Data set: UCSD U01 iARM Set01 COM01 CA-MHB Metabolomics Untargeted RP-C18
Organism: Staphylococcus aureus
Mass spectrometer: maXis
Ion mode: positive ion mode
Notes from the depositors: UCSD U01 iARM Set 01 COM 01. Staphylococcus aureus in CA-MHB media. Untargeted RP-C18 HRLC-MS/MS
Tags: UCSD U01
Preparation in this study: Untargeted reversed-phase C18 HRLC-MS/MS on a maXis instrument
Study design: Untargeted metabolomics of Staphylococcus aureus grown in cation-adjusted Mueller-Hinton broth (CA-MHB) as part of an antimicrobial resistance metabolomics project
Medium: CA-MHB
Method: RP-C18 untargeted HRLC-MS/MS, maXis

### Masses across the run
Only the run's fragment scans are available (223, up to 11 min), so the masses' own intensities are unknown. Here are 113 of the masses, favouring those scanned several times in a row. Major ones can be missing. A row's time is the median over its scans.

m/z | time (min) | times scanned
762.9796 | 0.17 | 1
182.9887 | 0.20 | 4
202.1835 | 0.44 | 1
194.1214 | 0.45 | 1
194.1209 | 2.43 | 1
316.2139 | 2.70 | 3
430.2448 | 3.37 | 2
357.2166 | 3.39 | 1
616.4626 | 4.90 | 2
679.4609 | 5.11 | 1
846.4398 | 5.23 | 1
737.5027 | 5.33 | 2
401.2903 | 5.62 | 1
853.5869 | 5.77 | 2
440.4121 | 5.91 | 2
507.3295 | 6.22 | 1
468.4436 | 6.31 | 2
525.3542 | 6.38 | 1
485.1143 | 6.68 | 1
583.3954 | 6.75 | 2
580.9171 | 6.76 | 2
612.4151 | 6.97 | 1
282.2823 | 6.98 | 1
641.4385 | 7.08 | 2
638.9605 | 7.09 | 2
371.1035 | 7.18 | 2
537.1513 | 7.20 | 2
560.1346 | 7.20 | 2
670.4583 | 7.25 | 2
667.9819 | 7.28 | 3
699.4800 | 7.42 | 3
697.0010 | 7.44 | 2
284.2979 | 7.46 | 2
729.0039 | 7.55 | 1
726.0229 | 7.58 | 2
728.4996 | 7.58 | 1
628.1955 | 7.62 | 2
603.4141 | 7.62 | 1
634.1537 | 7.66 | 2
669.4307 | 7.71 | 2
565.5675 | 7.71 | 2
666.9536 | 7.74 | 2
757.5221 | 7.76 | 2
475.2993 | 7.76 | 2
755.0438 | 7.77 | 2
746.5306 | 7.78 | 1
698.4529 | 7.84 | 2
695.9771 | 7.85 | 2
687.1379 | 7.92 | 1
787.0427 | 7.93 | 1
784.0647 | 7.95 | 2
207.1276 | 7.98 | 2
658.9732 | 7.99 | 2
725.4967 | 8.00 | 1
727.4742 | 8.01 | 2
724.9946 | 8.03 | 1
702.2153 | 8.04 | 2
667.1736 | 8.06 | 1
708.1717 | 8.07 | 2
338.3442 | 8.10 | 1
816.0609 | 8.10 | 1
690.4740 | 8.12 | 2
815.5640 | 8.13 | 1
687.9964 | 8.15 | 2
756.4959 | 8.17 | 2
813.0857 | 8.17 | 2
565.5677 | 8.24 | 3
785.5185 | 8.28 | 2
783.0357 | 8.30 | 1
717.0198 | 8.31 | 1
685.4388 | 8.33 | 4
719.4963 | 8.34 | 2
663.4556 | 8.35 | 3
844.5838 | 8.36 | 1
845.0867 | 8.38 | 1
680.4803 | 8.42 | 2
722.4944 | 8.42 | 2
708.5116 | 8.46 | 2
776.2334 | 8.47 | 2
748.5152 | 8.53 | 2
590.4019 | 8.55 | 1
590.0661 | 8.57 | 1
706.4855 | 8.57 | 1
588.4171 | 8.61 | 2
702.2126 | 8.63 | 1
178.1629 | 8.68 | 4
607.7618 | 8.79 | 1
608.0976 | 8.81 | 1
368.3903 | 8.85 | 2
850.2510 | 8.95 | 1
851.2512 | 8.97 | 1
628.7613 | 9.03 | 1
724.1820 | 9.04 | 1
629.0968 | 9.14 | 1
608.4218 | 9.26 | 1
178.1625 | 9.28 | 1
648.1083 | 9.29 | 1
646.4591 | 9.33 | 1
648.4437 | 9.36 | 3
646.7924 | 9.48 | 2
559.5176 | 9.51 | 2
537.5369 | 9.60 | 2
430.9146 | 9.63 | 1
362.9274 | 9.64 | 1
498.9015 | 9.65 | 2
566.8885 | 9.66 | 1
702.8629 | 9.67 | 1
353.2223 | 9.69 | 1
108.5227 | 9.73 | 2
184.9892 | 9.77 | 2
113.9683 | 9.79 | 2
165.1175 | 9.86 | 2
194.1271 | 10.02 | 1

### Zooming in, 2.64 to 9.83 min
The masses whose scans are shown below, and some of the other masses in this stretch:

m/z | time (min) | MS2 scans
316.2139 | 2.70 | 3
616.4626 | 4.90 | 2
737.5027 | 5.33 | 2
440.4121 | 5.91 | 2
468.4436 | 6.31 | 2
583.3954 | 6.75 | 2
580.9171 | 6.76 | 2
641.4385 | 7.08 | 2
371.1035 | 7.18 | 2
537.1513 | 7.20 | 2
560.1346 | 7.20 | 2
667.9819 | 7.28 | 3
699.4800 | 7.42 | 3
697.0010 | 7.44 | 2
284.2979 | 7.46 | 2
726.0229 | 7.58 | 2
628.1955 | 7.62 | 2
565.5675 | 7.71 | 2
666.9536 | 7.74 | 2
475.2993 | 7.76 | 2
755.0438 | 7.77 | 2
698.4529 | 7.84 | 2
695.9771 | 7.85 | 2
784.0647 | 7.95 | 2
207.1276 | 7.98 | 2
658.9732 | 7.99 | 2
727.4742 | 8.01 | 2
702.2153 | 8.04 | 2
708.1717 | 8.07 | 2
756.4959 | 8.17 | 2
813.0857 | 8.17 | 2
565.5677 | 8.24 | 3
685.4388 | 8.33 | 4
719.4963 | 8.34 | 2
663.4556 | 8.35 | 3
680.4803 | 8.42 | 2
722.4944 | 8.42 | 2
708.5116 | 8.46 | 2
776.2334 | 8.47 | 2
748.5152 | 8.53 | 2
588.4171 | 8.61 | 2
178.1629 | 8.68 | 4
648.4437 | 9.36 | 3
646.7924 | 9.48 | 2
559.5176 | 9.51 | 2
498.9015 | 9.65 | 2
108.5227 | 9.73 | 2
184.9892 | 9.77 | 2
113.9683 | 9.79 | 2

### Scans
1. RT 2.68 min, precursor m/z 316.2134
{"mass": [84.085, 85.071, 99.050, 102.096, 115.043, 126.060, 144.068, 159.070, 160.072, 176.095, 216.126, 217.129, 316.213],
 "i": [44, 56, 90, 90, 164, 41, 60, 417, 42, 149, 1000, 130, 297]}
Tentative composition C16H30NO5+. A better scan would help confirm this. Much of the strong signal is not assigned to this ion.

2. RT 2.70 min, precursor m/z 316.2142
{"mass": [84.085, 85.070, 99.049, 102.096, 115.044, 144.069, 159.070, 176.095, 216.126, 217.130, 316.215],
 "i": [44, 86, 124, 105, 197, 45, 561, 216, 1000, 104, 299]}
Composition C16H30NO5+; not identified further. A better scan would help confirm this. Much of the strong signal is not assigned to this ion.

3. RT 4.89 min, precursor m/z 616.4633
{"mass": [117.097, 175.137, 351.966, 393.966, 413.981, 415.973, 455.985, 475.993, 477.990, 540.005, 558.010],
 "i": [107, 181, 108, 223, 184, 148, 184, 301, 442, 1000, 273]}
Tentative composition C30H66NO11+. A better scan would help confirm this. Much of the strong signal is not assigned to this ion.

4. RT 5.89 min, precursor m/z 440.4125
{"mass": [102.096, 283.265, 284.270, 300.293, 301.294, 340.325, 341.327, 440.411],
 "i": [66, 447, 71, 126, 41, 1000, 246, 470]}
Composition C27H54NO3+; not identified further. A better scan would help confirm this.

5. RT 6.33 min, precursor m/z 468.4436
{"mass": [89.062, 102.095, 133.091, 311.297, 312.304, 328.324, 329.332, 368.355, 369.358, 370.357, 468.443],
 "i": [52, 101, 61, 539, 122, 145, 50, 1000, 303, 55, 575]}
[M+H]+ of C29H57NO3; a weak lead is CCCCCCCCCCCCCCCCCC(=O)OCCN1C(C)(C)CC(O)CC1(C)C or something close to it.
Peaks:
  m/z 468.443 C29H58NO3+ precursor
  m/z 368.355 C23H46NO2+
  m/z 311.297 C20H39O2+

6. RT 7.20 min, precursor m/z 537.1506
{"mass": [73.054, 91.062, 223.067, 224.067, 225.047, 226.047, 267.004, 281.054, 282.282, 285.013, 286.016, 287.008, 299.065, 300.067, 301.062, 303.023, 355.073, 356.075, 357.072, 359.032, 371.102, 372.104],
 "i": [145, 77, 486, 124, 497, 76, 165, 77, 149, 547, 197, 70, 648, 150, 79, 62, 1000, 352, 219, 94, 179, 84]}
Reads as siloxane background ion.

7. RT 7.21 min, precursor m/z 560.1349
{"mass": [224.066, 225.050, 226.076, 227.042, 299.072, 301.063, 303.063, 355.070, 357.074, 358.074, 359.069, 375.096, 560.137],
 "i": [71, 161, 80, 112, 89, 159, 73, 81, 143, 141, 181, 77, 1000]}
Tentative composition C28H22F4NO7+.
Peaks:
  m/z 560.137 C28H22F4NO7+ precursor
  m/z 375.096 C27H13F2+
  m/z 225.050 C15H7F2+

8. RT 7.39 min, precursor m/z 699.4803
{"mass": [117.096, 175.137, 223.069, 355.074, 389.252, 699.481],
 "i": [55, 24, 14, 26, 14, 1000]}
Reads as siloxane background ion. A better scan would help confirm this.

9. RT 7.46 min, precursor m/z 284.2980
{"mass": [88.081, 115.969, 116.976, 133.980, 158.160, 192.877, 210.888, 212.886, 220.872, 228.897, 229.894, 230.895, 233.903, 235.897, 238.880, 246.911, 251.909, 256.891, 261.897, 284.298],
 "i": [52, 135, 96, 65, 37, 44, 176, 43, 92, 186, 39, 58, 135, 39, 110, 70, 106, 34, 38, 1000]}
Reads as inorganic or metal-containing ion.

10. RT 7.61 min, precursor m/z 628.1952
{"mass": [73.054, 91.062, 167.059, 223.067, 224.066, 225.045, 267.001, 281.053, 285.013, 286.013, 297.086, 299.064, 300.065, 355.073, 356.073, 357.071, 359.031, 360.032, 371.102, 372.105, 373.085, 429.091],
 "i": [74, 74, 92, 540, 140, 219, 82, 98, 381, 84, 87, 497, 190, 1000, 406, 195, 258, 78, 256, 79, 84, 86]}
Reads as siloxane background ion.

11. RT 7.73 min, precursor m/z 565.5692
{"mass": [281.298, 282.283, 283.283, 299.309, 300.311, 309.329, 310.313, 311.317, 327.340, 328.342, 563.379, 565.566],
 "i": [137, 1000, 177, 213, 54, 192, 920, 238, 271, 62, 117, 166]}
Composition C36H73N2O2+; not identified further.

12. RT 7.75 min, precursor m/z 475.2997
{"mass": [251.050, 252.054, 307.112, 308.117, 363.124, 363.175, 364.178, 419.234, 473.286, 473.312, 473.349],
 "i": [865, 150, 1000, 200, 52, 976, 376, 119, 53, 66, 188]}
C28H44O4P+; most likely C28H43O4P as [M+H]+. No structure assigned. Likely class: Organic phosphoric acids and derivatives.
Peaks:
  m/z 419.234 C24H36O4P+ (C4H8 lost)
  m/z 363.175 C20H28O4P+
  m/z 307.112 C16H20O4P+

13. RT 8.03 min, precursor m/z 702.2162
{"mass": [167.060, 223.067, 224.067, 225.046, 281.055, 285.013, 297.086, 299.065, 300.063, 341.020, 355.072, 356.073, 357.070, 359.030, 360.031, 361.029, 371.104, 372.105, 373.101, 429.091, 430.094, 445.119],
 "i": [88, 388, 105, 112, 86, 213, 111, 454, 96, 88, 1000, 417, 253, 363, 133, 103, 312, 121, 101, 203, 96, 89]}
Reads as siloxane background ion.

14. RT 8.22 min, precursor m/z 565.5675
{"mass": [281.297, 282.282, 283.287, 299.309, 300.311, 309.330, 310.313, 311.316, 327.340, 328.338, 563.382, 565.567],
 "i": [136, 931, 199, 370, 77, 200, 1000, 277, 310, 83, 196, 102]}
Composition C36H73N2O2+; not identified further. A better scan would help confirm this.

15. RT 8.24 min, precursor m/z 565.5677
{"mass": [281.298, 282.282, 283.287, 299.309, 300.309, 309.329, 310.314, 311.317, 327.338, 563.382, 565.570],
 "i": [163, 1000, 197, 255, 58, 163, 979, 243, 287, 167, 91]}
Composition C36H73N2O2+; not identified further. A better scan would help confirm this. Much of the strong signal is not assigned to this ion.

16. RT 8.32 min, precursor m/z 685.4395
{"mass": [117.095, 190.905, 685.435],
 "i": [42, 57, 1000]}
Composition C42H63NaO4P+; not identified further. This ion alone may not settle the call.

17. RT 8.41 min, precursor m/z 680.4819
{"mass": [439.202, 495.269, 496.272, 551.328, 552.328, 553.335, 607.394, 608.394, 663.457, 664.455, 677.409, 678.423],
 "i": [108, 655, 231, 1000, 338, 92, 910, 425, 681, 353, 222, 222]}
Tentative composition C42H67NO4P+.
Peaks:
  m/z 664.455 C41H63NO4P+ (CH4 lost)
  m/z 663.457 C42H64O4P+ (NH3 lost)
  m/z 607.394 C38H56O4P+ (C4H11N lost)
  m/z 552.328 C33H47NO4P+
  m/z 551.328 C34H48O4P+
  m/z 495.269 C30H40O4P+
  m/z 439.202 C26H32O4P+

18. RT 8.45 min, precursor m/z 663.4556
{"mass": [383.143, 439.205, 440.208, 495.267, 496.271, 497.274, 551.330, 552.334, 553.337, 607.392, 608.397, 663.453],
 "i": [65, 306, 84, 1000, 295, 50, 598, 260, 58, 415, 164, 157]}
Putatively Tris(2,4-di-tert-butylphenyl)phosphate (C42H63O4P, [M+H]+): CC(C)(C)c1cc(C(C)(C)C)ccc1OP(=O)(Oc1ccc(C(C)(C)C)cc1C(C)(C)C)Oc1ccc(C(C)(C)C)cc1C(C)(C)C.
Peaks:
  m/z 663.453 C42H64O4P+ precursor
  m/z 607.392 C38H56O4P+ (C4H8 lost)
  m/z 551.330 C34H48O4P+
  m/z 495.267 C30H40O4P+
  m/z 439.205 C26H32O4P+
  m/z 383.143 C22H24O4P+

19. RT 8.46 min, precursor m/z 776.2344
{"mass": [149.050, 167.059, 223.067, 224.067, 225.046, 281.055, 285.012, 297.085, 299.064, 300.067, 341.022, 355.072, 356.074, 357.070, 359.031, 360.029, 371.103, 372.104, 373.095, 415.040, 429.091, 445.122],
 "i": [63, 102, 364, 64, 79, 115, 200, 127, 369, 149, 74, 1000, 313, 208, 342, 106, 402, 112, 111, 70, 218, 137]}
Reads as siloxane background ion.

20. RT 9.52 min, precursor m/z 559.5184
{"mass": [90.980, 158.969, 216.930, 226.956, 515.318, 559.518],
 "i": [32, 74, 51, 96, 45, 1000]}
Reads as inorganic or metal-containing ion.

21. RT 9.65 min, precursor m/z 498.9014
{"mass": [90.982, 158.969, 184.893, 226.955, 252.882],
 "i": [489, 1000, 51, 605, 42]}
Reads as salt cluster ion. A better scan would help confirm this.

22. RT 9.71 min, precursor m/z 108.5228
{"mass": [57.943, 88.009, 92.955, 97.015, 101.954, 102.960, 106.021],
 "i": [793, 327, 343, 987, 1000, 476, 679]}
Reads as inorganic or metal-containing ion. A better scan would help confirm this.

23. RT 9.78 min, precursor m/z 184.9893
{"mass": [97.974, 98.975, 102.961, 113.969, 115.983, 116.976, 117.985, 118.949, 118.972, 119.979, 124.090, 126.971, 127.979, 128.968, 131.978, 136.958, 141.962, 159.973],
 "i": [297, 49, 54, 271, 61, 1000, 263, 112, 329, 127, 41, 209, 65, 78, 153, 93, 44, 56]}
Reads as inorganic or metal-containing ion.

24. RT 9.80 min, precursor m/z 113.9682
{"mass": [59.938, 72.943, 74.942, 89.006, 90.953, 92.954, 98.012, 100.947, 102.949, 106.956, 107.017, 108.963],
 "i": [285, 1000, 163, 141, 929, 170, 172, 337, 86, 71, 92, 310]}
Reads as inorganic or metal-containing ion.

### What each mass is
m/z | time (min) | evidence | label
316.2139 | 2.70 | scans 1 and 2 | tentatively C16H30NO5+ (the spectrum may be mixed)
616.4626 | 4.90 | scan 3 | tentatively C30H66NO11+ (the spectrum may be mixed)
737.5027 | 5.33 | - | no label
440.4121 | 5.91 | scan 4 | probably C27H54NO3+
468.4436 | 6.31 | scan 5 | tentatively CCCCCCCCCCCCCCCCCC(=O)OCCN1C(C)(C)CC(O)CC1(C)C or an isomer, C29H57NO3 [M+H]+, usually a lab contaminant
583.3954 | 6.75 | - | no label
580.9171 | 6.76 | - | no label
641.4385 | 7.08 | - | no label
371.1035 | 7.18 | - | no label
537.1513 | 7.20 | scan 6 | probably a siloxane background ion
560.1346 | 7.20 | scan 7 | tentatively C28H22F4NO7+
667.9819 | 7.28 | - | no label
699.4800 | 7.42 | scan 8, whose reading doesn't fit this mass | no label
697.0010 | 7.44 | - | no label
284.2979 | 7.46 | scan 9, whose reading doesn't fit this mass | no label
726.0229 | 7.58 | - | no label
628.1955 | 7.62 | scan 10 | probably a siloxane background ion
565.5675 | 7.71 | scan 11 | probably C36H73N2O2+
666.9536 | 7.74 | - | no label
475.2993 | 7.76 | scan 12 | probably C28H43O4P [M+H]+
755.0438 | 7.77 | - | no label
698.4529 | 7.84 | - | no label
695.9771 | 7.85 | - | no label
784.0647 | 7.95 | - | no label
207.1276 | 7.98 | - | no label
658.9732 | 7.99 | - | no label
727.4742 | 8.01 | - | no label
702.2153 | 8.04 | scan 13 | probably a siloxane background ion
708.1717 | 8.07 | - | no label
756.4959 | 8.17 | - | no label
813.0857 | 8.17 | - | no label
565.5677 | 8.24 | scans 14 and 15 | probably C36H73N2O2+
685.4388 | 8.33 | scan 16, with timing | probably [M+Na]+ of the molecule that gives 663.4556 (putatively Tris(2,4-di-tert-butylphenyl)phosphate), usually a lab contaminant
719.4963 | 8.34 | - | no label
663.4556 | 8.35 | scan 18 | putatively Tris(2,4-di-tert-butylphenyl)phosphate, C42H63O4P [M+H]+, usually a lab contaminant
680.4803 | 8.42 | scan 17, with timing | probably [M+NH4]+ of the molecule that gives 663.4556 (putatively Tris(2,4-di-tert-butylphenyl)phosphate), usually a lab contaminant
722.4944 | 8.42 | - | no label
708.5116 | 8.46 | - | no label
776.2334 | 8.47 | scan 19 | probably a siloxane background ion
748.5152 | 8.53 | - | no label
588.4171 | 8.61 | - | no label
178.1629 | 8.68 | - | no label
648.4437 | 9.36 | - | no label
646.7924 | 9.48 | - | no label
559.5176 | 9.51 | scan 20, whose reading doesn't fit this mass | no label
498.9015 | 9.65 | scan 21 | probably a salt cluster ion
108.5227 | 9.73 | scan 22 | probably an inorganic or metal-containing ion
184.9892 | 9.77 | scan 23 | probably an inorganic or metal-containing ion
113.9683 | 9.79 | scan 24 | probably an inorganic or metal-containing ion

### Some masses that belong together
- At 8.35 min, 3 masses probably come from one molecule, putatively Tris(2,4-di-tert-butylphenyl)phosphate (C42H63O4P), usually a lab contaminant: 663.4556 [M+H]+, 685.4388 [M+Na]+ and 680.4803 [M+NH4]+.